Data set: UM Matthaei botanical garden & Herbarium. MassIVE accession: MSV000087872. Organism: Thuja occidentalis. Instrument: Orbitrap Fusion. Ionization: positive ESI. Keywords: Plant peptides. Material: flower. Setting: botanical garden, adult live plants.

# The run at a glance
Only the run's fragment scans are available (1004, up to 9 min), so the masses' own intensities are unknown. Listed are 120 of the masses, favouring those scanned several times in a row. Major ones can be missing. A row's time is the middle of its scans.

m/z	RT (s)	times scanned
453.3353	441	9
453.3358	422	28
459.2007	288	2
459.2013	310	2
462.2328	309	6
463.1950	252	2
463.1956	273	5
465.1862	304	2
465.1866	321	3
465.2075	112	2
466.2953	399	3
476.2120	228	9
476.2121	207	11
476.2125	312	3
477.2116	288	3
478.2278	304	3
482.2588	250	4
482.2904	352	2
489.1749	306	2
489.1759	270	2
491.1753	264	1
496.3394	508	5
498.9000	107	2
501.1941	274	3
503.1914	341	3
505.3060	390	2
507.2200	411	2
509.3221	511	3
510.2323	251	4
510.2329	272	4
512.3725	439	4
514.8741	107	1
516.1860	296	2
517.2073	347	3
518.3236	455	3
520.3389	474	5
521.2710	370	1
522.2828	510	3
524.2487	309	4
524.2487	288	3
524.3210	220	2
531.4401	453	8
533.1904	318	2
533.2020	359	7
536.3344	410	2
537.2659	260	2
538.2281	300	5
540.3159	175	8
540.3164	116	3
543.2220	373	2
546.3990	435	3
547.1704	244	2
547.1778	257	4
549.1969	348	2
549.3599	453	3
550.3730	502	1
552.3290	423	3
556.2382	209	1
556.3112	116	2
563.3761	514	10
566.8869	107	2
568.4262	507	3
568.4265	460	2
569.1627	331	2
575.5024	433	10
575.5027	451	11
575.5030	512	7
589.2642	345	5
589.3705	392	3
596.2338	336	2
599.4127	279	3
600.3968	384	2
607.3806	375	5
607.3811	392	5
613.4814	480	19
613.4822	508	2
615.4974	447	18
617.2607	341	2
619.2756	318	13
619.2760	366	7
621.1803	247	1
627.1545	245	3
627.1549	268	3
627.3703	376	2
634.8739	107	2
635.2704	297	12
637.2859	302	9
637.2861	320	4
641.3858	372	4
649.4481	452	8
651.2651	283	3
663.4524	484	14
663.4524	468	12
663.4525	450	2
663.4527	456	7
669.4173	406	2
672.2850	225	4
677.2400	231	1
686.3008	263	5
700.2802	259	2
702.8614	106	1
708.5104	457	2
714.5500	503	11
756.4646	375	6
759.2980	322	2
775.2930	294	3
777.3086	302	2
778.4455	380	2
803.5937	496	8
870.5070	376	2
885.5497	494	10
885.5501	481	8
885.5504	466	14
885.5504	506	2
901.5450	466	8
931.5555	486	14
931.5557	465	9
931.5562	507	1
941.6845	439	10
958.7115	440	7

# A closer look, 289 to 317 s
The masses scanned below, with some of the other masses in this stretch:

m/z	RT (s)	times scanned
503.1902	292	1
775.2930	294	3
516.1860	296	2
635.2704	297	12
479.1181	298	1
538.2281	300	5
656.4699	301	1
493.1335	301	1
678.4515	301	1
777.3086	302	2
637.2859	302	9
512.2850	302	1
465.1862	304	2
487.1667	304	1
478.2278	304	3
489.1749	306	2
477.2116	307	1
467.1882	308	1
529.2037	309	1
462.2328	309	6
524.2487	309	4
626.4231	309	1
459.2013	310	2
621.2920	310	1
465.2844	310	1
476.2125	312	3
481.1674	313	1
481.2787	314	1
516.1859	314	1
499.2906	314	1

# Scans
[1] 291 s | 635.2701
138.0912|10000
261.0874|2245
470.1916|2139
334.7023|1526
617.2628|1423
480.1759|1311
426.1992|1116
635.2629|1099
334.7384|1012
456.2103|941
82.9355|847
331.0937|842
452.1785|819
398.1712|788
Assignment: C33H39N4O9+; most likely C33H38N4O9 as [M+H]+. No structure assigned. (p = 0.87). Class: Tetrapyrroles and derivatives.
Peak formulas, by exact mass:
138.0912: C8H12NO+
261.0874: C13H13N2O4+
331.0937: C16H15N2O6+
398.1712: C21H24N3O5+
470.1916: C24H28N3O7+
480.1759: C25H26N3O7+
617.2628: C33H37N4O8+ (H2O lost)

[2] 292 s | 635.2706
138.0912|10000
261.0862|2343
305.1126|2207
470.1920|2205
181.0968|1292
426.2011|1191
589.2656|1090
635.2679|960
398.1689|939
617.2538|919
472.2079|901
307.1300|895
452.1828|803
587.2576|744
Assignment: C33H39N4O9+; most likely C33H38N4O9 as [M+H]+. No structure assigned. (p = 0.89). Class: Tetrapyrroles and derivatives.
Peak formulas, by exact mass:
138.0912: C8H12NO+
181.0968: C9H13N2O2+
261.0862: C13H13N2O4+
305.1126: C15H17N2O5+
307.1300: C15H19N2O5+
426.2011: C23H28N3O5+
452.1828: C24H26N3O6+
470.1920: C24H28N3O7+
472.2079: C24H30N3O7+
589.2656: C32H37N4O7+ (CH2O2 lost)
635.2679: C33H39N4O9+ precursor

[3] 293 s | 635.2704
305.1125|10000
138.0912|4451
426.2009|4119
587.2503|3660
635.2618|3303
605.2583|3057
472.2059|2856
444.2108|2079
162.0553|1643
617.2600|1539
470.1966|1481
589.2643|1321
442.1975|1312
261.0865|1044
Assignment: C33H39N4O9+; most likely C33H38N4O9 as [M+H]+. No structure assigned. This scan alone may not settle the call. (p = 0.86).
Peak formulas, by exact mass:
138.0912: C8H12NO+
162.0553: C9H8NO2+
261.0865: C13H13N2O4+
305.1125: C15H17N2O5+
426.2009: C23H28N3O5+
442.1975: C23H28N3O6+
470.1966: C29H28NO5+
472.2059: C24H30N3O7+
587.2503: C32H35N4O7+ (CH4O2 lost)
589.2643: C32H37N4O7+ (CH2O2 lost)
605.2583: C32H37N4O8+ (CH2O lost)
617.2600: C33H37N4O8+ (H2O lost)

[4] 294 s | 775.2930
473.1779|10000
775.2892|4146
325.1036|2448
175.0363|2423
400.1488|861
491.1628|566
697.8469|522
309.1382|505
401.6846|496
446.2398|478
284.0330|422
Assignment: Tentative composition C37H47N2O16+. Another ion of the same compound would help confirm this. (p = 0.62).
Peak formulas, by exact mass:
309.1382: C22H17N2+
325.1036: C14H17N2O7+
446.2398: C21H36NO9+
473.1779: C20H29N2O11+
491.1628: C17H31O16+
775.2892: C37H47N2O16+ precursor

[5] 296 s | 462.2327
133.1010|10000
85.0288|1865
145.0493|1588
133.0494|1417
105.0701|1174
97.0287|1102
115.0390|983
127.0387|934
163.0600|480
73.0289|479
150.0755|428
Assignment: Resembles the [M+NH4]+ spectrum of 2-(4-Methoxyphenyl)ethyl 6-O-alpha-L-arabinopyranosyl-beta-D-glucopyranoside (COc1ccc(CCOC2OC(COC3OCC(O)C(O)C3O)C(O)C(O)C2O)cc1, m/z 464.2126); the precursor differs by +CH2 -O. Ion C21H36NO10+, neutral C21H32O10. The formula is firmer than the structure.
Peak formulas, by exact mass:
73.0289: C3H5O2+
85.0288: C4H5O2+
97.0287: C5H5O2+
105.0701: C8H9+
115.0390: C5H7O3+
127.0387: C6H7O3+
133.0494: C5H9O4+
133.1010: C10H13+
145.0493: C6H9O4+
150.0755: C5H12NO4+
163.0600: C6H11O5+

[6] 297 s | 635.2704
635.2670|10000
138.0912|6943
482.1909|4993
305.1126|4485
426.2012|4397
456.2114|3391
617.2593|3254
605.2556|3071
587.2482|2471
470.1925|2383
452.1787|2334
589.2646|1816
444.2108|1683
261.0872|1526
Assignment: C31H38F3N4O7+ fits the precursor's mass; [M+H]+ of C31H37F3N4O7. Structure not assigned.
Peak formulas, by exact mass:
138.0912: C8H12NO+
587.2482: C30H34F3N4O5+ (CH4O2 lost)
589.2646: C30H36F3N4O5+ (CH2O2 lost)
605.2556: C30H36F3N4O6+ (CH2O lost)
617.2593: C31H36F3N4O6+ (H2O lost)
635.2670: C31H38F3N4O7+ precursor

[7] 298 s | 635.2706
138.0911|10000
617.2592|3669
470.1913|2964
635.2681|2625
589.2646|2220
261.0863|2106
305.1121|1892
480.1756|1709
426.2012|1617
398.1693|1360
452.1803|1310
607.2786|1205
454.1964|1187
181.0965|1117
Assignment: C33H39N4O9+; most likely C33H38N4O9 as [M+H]+. No structure assigned. (p = 0.92). Class: Tetrapyrroles and derivatives.
Peak formulas, by exact mass:
138.0911: C8H12NO+
181.0965: C9H13N2O2+
261.0863: C13H13N2O4+
305.1121: C15H17N2O5+
398.1693: C21H24N3O5+
426.2012: C23H28N3O5+
452.1803: C24H26N3O6+
454.1964: C24H28N3O6+
470.1913: C24H28N3O7+
480.1756: C25H26N3O7+
589.2646: C32H37N4O7+ (CH2O2 lost)
607.2786: C32H39N4O8+ (CO lost)
617.2592: C33H37N4O8+ (H2O lost)
635.2681: C33H39N4O9+ precursor

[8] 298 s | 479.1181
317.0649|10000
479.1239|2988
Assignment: The ion is C22H23O12+. (p = 1.00). Class: Flavonoids.
Peak formulas, by exact mass:
317.0649: C16H13O7+
479.1239: C22H23O12+ precursor

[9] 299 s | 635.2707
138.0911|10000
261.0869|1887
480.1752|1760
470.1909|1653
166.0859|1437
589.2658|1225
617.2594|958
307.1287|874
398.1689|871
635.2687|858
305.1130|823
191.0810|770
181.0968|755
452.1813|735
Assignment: C33H39N4O9+; most likely C33H38N4O9 as [M+H]+. No structure assigned. (p = 0.91). Class: Tetrapyrroles and derivatives.
Peak formulas, by exact mass:
138.0911: C8H12NO+
166.0859: C9H12NO2+
181.0968: C9H13N2O2+
191.0810: C10H11N2O2+
261.0869: C13H13N2O4+
305.1130: C15H17N2O5+
307.1287: C15H19N2O5+
452.1813: C24H26N3O6+
470.1909: C24H28N3O7+
480.1752: C25H26N3O7+
589.2658: C32H37N4O7+ (CH2O2 lost)
617.2594: C33H37N4O8+ (H2O lost)
635.2687: C33H39N4O9+ precursor

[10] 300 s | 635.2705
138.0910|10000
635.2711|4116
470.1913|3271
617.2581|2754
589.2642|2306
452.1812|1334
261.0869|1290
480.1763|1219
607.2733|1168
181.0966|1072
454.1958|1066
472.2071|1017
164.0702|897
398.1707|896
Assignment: C33H39N4O9+; most likely C33H38N4O9 as [M+H]+. No structure assigned. (p = 0.91). Class: Tetrapyrroles and derivatives.
Peak formulas, by exact mass:
138.0910: C8H12NO+
164.0702: C9H10NO2+
181.0966: C9H13N2O2+
261.0869: C13H13N2O4+
398.1707: C21H24N3O5+
452.1812: C24H26N3O6+
454.1958: C24H28N3O6+
470.1913: C24H28N3O7+
472.2071: C24H30N3O7+
480.1763: C25H26N3O7+
589.2642: C32H37N4O7+ (CH2O2 lost)
607.2733: C32H39N4O8+ (CO lost)
617.2581: C33H37N4O8+ (H2O lost)
635.2711: C33H39N4O9+ precursor

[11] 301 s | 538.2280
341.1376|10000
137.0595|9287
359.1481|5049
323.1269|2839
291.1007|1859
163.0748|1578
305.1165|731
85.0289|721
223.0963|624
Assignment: Tentatively Matairesinoside, COc1cc(CC2COC(=O)C2Cc2ccc(OC3OC(CO)C(O)C(O)C3O)c(OC)c2)ccc1O or a related isomer (C26H32O11, [M+NH4]+). (p = 0.53). Class: Lignan glycosides.
Peak formulas, by exact mass:
85.0289: C4H5O2+
137.0595: C8H9O2+
163.0748: C10H11O2+
223.0963: C12H15O4+
291.1007: C19H15O3+
341.1376: C20H21O5+
359.1481: C20H23O6+

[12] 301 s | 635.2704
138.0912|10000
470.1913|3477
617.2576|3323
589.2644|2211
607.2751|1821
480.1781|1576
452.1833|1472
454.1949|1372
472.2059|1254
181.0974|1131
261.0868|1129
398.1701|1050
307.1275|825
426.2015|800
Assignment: C33H39N4O9+; most likely C33H38N4O9 as [M+H]+. No structure assigned. (p = 0.92). Class: Tetrapyrroles and derivatives.
Peak formulas, by exact mass:
138.0912: C8H12NO+
181.0974: C9H13N2O2+
261.0868: C13H13N2O4+
307.1275: C15H19N2O5+
398.1701: C21H24N3O5+
426.2015: C23H28N3O5+
454.1949: C21H30N2O9+•
470.1913: C24H28N3O7+
472.2059: C24H30N3O7+
589.2644: C32H37N4O7+ (CH2O2 lost)
607.2751: C32H39N4O8+ (CO lost)
617.2576: C33H37N4O8+ (H2O lost)

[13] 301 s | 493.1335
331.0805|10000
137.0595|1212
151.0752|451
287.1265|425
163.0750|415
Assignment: The ion is C23H25O12+. (p = 0.94). Class: Flavonoids.
Peak formulas, by exact mass:
137.0595: C8H9O2+
151.0752: C9H11O2+
163.0750: C10H11O2+
287.1265: C17H19O4+
331.0805: C17H15O7+

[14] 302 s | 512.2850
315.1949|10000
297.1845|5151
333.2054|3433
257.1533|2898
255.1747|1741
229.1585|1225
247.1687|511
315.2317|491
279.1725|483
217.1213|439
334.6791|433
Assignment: C26H42NO9+; most likely C26H38O9 as [M+NH4]+. No structure assigned. (p = 0.96).
Peak formulas, by exact mass:
217.1213: C14H17O2+
229.1585: C16H21O+
247.1687: C16H23O2+
255.1747: C18H23O+
257.1533: C17H21O2+
315.1949: C20H27O3+
315.2317: C21H31O2+
333.2054: C20H29O4+

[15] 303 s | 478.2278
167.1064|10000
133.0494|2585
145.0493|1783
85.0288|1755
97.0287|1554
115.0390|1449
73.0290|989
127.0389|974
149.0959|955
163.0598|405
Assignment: C21H36NO11+; most likely C21H32O11 as [M+NH4]+. No structure assigned. (p = 1.00).
Peak formulas, by exact mass:
73.0290: C3H5O2+
85.0288: C4H5O2+
97.0287: C5H5O2+
115.0390: C5H7O3+
127.0389: C6H7O3+
133.0494: C5H9O4+
145.0493: C6H9O4+
149.0959: C10H13O+
163.0598: C6H11O5+
167.1064: C10H15O2+
Possible structures for C21H32O11 [M+NH4]+ (probability):
C=C(C)C1CC=C(C(=O)OC2OC(COC3OCC(O)C(O)C3O)C(O)C(O)C2O)CC1: 0.05
CC1(C)C2CC=C(C(=O)OC3OC(COC4OCC(O)C(O)C4O)C(O)C(O)C3O)C1C2: 0.05
something else: 0.90

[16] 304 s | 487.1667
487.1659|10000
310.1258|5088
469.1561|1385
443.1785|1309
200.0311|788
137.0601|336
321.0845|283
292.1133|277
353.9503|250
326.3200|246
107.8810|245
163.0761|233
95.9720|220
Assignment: C22H28N2NaO9+; most likely C22H28N2O9 as [M+Na]+. No structure assigned. (p = 0.88).
Peak formulas, by exact mass:
137.0601: C8H9O2+
163.0761: C10H11O2+
200.0311: C9H7NNaO3+
310.1258: C13H21NNaO6+
321.0845: C16H14N2NaO4+
443.1785: C21H28N2NaO7+ (CO2 lost)
469.1561: C22H26N2NaO8+ (H2O lost)
487.1659: C22H28N2NaO9+ precursor

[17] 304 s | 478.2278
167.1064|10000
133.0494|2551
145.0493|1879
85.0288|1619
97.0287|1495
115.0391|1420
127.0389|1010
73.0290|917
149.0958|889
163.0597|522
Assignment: C21H36NO11+; most likely C21H32O11 as [M+NH4]+. No structure assigned. (p = 1.00).
Peak formulas, by exact mass:
73.0290: C3H5O2+
85.0288: C4H5O2+
97.0287: C5H5O2+
115.0391: C5H7O3+
127.0389: C6H7O3+
133.0494: C5H9O4+
145.0493: C6H9O4+
149.0958: C10H13O+
163.0597: C6H11O5+
167.1064: C10H15O2+
Possible structures for C21H32O11 [M+NH4]+ (probability):
C=C(C)C1CC=C(C(=O)OC2OC(COC3OCC(O)C(O)C3O)C(O)C(O)C2O)CC1: 0.05
CC1(C)C2CC=C(C(=O)OC3OC(COC4OCC(O)C(O)C4O)C(O)C(O)C3O)C1C2: 0.05
something else: 0.90

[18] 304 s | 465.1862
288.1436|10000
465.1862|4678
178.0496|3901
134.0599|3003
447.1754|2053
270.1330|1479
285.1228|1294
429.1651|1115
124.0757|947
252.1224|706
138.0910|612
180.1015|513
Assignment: Elutes with scan 16, and together they fit one molecule, C22H28N2O9, as [M+Na]+ there and [M+H]+ here. So this ion is probably C22H29N2O9+.
Peak formulas, by exact mass:
124.0757: C7H10NO+
134.0599: C8H8NO+
138.0910: C8H12NO+
178.0496: C9H8NO3+
180.1015: C10H14NO2+
252.1224: C13H18NO4+
270.1330: C13H20NO5+
285.1228: C16H17N2O3+
288.1436: C13H22NO6+
429.1651: C22H25N2O7+ (2 H2O lost)
447.1754: C22H27N2O8+ (H2O lost)
465.1862: C22H29N2O9+ precursor

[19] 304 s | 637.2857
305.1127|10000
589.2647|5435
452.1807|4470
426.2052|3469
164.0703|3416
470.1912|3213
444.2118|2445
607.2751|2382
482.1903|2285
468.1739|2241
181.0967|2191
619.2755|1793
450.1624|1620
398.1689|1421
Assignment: Tentative composition C33H41N4O9+. This scan alone may not settle the call. (p = 0.77).
Peak formulas, by exact mass:
164.0703: C9H10NO2+
181.0967: C9H13N2O2+
305.1127: C15H17N2O5+
398.1689: C18H26N2O8+•
444.2118: C23H30N3O6+
450.1624: C21H26N2O9+•
452.1807: C24H26N3O6+
470.1912: C24H28N3O7+
482.1903: C25H28N3O7+
589.2647: C32H37N4O7+ (CH4O2 lost)
607.2751: C32H39N4O8+ (CH2O lost)
619.2755: C33H39N4O8+ (H2O lost)

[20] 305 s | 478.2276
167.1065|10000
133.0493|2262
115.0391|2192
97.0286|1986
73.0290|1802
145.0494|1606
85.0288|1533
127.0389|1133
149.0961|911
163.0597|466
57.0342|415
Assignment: C21H36NO11+; most likely C21H32O11 as [M+NH4]+. No structure assigned. (p = 1.00).
Peak formulas, by exact mass:
57.0342: C3H5O+
73.0290: C3H5O2+
85.0288: C4H5O2+
97.0286: C5H5O2+
115.0391: C5H7O3+
127.0389: C6H7O3+
133.0493: C5H9O4+
145.0494: C6H9O4+
149.0961: C10H13O+
163.0597: C6H11O5+
167.1065: C10H15O2+
Possible structures for C21H32O11 [M+NH4]+ (probability):
C=C(C)C1CC=C(C(=O)OC2OC(COC3OCC(O)C(O)C3O)C(O)C(O)C2O)CC1: 0.05
CC1(C)C2CC=C(C(=O)OC3OC(COC4OCC(O)C(O)C4O)C(O)C(O)C3O)C1C2: 0.05
something else: 0.90

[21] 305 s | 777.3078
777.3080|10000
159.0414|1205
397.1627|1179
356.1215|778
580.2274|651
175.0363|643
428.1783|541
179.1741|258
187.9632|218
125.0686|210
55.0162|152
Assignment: C40H50NaO14+; most likely C40H50O14 as [M+Na]+. No structure assigned. (p = 0.79).
Peak formulas, by exact mass:
55.0162: CH4NaO+
159.0414: C8H8NaO2+
175.0363: C8H8NaO3+
580.2274: C30H37NaO10+•
777.3080: C40H50NaO14+ precursor
Possible structures for C40H50O14 [M+Na]+ (probability):
COc1cc(C(O)C(CO)Oc2ccc(CC(CO)C(CO)Cc3ccc(OC(CO)C(O)c4ccc(O)c(OC)c4)c(OC)c3)cc2OC)ccc1O: 0.45
COc1cc(C(O)C(CO)Oc2c(OC)cc(C(C)C(C)c3cc(OC)c(OC(CO)C(O)c4ccc(O)c(OC)c4)c(OC)c3)cc2OC)ccc1O (in silico): 0.03
something else: 0.52

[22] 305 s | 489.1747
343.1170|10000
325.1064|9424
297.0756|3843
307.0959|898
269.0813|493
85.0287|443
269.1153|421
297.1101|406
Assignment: C25H29O10+; most likely C25H28O10 as [M+H]+. No structure assigned. (p = 0.86).
Peak formulas, by exact mass:
85.0287: C4H5O2+
269.0813: C16H13O4+
297.0756: C17H13O5+
307.0959: C19H15O4+
325.1064: C19H17O5+
343.1170: C19H19O6+

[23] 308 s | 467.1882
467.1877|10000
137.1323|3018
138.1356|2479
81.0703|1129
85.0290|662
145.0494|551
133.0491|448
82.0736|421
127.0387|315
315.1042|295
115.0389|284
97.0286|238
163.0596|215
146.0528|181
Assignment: This mass peaks at the same time as that of scan 5, and the two masses fit one molecule, C21H32O10, as [M+NH4]+ there and [M+Na]+ here. So this ion is probably C21H32NaO10+.
Peak formulas, by exact mass:
81.0703: C6H9+
85.0290: C4H5O2+
97.0286: C5H5O2+
115.0389: C5H7O3+
127.0387: C6H7O3+
133.0491: C5H9O4+
137.1323: C10H17+
145.0494: C6H9O4+
163.0596: C6H11O5+
315.1042: C12H20NaO8+
467.1877: C21H32NaO10+ precursor

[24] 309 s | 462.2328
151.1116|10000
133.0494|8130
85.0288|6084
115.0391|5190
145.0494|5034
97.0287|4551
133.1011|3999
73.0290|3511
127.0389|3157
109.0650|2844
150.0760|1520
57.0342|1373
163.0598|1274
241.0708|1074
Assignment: C21H36NO10+; most likely C21H32O10 as [M+NH4]+. No structure assigned. (p = 0.99).
Peak formulas, by exact mass:
57.0342: C3H5O+
73.0290: C3H5O2+
85.0288: C4H5O2+
97.0287: C5H5O2+
109.0650: C7H9O+
115.0391: C5H7O3+
127.0389: C6H7O3+
133.0494: C5H9O4+
133.1011: C10H13+
145.0494: C6H9O4+
150.0760: C5H12NO4+
151.1116: C10H15O+
163.0598: C6H11O5+
241.0708: C11H13O6+
Possible structures for C21H32O10 [M+NH4]+ (probability):
Cc1ccc(C(C)C)cc1OC1OC(COC2OCC(O)C(O)C2O)C(O)C(O)C1O (in silico): 0.05
Cc1ccc(C(C)C)c(OC2OC(COC3OCC(O)C(O)C3O)C(O)C(O)C2O)c1 (in silico): 0.05
something else: 0.90

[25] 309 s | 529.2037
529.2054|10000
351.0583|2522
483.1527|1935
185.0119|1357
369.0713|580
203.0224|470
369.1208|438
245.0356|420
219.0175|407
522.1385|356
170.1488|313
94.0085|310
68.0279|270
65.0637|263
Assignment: The ion is C26H34NaO10+. Another ion of the same compound would help confirm this.

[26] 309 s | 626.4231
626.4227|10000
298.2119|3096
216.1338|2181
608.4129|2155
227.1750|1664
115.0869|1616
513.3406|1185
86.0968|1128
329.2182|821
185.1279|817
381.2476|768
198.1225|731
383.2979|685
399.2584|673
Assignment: C30H56N7O7+; most likely C30H55N7O7 as [M+H]+. No structure assigned. (p = 0.94). Class: Carboxylic acids and derivatives.
Peak formulas, by exact mass:
86.0968: C5H12N+
115.0869: C5H11N2O+
185.1279: C9H17N2O2+
198.1225: C7H14N6O+•
216.1338: C9H18N3O3+
227.1750: C12H23N2O2+
298.2119: C15H28N3O3+
329.2182: C15H29N4O4+
383.2979: C15H39N6O5+
513.3406: C24H45N6O6+
608.4129: C30H54N7O6+ (H2O lost)
626.4227: C30H56N7O7+ precursor

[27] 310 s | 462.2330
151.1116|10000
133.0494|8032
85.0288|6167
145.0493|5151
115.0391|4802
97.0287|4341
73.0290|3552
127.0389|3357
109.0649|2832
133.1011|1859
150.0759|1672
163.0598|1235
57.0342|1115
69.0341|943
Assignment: C21H36NO10+; most likely C21H32O10 as [M+NH4]+. No structure assigned. (p = 1.00).
Peak formulas, by exact mass:
57.0342: C3H5O+
69.0341: C4H5O+
73.0290: C3H5O2+
85.0288: C4H5O2+
97.0287: C5H5O2+
109.0649: C7H9O+
115.0391: C5H7O3+
127.0389: C6H7O3+
133.0494: C5H9O4+
133.1011: C10H13+
145.0493: C6H9O4+
150.0759: C5H12NO4+
151.1116: C10H15O+
163.0598: C6H11O5+
Possible structures for C21H32O10 [M+NH4]+ (probability):
Cc1ccc(C(C)C)cc1OC1OC(COC2OCC(O)C(O)C2O)C(O)C(O)C1O (in silico): 0.05
Cc1ccc(C(C)C)c(OC2OC(COC3OCC(O)C(O)C3O)C(O)C(O)C2O)c1 (in silico): 0.05
something else: 0.90

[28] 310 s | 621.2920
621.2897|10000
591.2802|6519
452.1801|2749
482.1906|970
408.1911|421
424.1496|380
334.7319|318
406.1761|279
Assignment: C32H45O12+; most likely C32H44O12 as [M+H]+. No structure assigned. (p = 0.86). Class: Steroids and steroid derivatives. This scan alone may not settle the call.
Peak formulas, by exact mass:
591.2802: C31H43O11+ (CH2O lost)
621.2897: C32H45O12+ precursor
Possible structures for C32H44O12 [M+H]+ (probability):
Lanceotoxin A, CC(=O)OC12CCC3C(CCC4(C)C(c5ccc(=O)oc5)CCC34O)C1(C=O)CCC(OC(=O)C(O)C(O)C(O)C(C)O)C2: 0.07
CC(=O)OC1C(O)C(CO)OC(OC2CCC3(C=O)C4CCC5(C)C(c6ccc(=O)oc6)CCC5(O)C4CCC3(O)C2)C1O (in silico): 0.04
something else: 0.89

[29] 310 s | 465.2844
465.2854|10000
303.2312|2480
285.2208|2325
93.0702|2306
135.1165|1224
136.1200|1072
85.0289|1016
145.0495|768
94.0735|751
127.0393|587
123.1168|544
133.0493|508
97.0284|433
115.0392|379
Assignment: Tentative composition C26H41O7+. (p = 0.80).
Peak formulas, by exact mass:
85.0289: C4H5O2+
93.0702: C7H9+
97.0284: C5H5O2+
115.0392: C5H7O3+
123.1168: C9H15+
127.0393: C6H7O3+
133.0493: C5H9O4+
135.1165: C10H15+
145.0495: C6H9O4+
285.2208: C20H29O+
303.2312: C20H31O2+
465.2854: C26H41O7+ precursor

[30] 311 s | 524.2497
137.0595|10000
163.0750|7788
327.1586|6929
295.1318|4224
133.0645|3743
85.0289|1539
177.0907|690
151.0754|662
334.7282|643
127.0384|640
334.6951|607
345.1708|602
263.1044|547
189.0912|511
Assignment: C26H38NO10+; most likely C26H34O10 as [M+NH4]+. No structure assigned. (p = 0.95).
Peak formulas, by exact mass:
85.0289: C4H5O2+
127.0384: C6H7O3+
133.0645: C9H9O+
137.0595: C8H9O2+
151.0754: C9H11O2+
163.0750: C10H11O2+
177.0907: C11H13O2+
189.0912: C12H13O2+
327.1586: C20H23O4+
345.1708: C20H25O5+

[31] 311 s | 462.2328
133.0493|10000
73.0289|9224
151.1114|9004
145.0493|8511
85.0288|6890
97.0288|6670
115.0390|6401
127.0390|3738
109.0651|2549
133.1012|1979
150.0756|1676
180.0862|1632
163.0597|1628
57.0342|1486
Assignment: C21H36NO10+; most likely C21H32O10 as [M+NH4]+. No structure assigned. (p = 0.99).
Peak formulas, by exact mass:
57.0342: C3H5O+
73.0289: C3H5O2+
85.0288: C4H5O2+
97.0288: C5H5O2+
109.0651: C7H9O+
115.0390: C5H7O3+
127.0390: C6H7O3+
133.0493: C5H9O4+
133.1012: C10H13+
145.0493: C6H9O4+
150.0756: C5H12NO4+
151.1114: C10H15O+
163.0597: C6H11O5+
180.0862: C6H14NO5+
Possible structures for C21H32O10 [M+NH4]+ (probability):
Cc1ccc(C(C)C)cc1OC1OC(COC2OCC(O)C(O)C2O)C(O)C(O)C1O (in silico): 0.05
Cc1ccc(C(C)C)c(OC2OC(COC3OCC(O)C(O)C3O)C(O)C(O)C2O)c1 (in silico): 0.05
something else: 0.90

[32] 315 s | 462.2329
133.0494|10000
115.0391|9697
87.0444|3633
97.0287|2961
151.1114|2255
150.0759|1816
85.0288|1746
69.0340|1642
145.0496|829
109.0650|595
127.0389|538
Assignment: C21H36NO10+; most likely C21H32O10 as [M+NH4]+. No structure assigned. (p = 0.99).
Peak formulas, by exact mass:
69.0340: C4H5O+
85.0288: C4H5O2+
87.0444: C4H7O2+
97.0287: C5H5O2+
109.0650: C7H9O+
115.0391: C5H7O3+
127.0389: C6H7O3+
133.0494: C5H9O4+
145.0496: C6H9O4+
150.0759: C5H12NO4+
151.1114: C10H15O+
Possible structures for C21H32O10 [M+NH4]+ (probability):
Cc1ccc(C(C)C)c(OC2OC(COC3OCC(O)(CO)C3O)C(O)C(O)C2O)c1: 0.24
Cc1ccc(C(C)C)cc1OC1OC(COC2OCC(O)(CO)C2O)C(O)C(O)C1O (in silico): 0.06
something else: 0.70

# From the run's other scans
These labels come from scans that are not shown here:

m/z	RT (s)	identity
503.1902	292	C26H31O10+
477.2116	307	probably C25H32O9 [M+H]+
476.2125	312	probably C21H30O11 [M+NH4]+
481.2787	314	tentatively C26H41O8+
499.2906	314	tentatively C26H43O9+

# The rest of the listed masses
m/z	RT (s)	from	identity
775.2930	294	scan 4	tentatively C37H47N2O16+
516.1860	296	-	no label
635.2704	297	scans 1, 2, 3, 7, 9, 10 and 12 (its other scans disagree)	probably C33H38N4O9 [M+H]+
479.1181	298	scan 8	C22H23O12+
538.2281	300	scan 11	tentatively Matairesinoside or an isomer, C26H32O11 [M+NH4]+
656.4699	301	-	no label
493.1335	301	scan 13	C23H25O12+
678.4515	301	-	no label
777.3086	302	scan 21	probably C40H50O14 [M+Na]+
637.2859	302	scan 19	tentatively C33H41N4O9+
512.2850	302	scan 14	probably C26H38O9 [M+NH4]+
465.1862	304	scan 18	probably C22H28N2O9 [M+H]+
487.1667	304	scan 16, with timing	probably [M+Na]+ of the molecule that gives 465.1862 (C22H28N2O9)
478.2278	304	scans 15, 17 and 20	probably C21H32O11 [M+NH4]+
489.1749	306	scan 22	probably C25H28O10 [M+H]+
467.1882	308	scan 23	probably C21H32O10 [M+Na]+
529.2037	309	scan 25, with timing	probably [M+Na]+ of the molecule that gives 524.2487 (C26H34O10)
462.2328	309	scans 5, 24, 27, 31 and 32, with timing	probably [M+NH4]+ of the molecule that gives 467.1882 (C21H32O10)
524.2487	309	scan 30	probably C26H34O10 [M+NH4]+
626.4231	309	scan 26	probably C30H55N7O7 [M+H]+
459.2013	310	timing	probably [M+H-H2O]+ of the molecule that gives 477.2116 (C25H32O9)
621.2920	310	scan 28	probably C32H44O12 [M+H]+
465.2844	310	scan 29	tentatively C26H41O7+
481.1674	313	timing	probably [M+Na]+ of the molecule that gives 476.2125 (C21H30O11)
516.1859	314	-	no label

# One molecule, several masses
- At 304 s, 2 masses probably come from one molecule, C22H28N2O9: 465.1862 [M+H]+ and 487.1667 [M+Na]+.
- At 307 s, 2 masses probably come from one molecule, C25H32O9: 477.2116 [M+H]+ and 459.2013 [M+H-H2O]+.
- At 308 s, 2 masses probably come from one molecule, C21H32O10: 467.1882 [M+Na]+ and 462.2328 [M+NH4]+.
- At 309 s, 2 masses probably come from one molecule, C26H34O10: 524.2487 [M+NH4]+ and 529.2037 [M+Na]+.
- At 312 s, 2 masses probably come from one molecule, C21H30O11: 476.2125 [M+NH4]+ and 481.1674 [M+Na]+.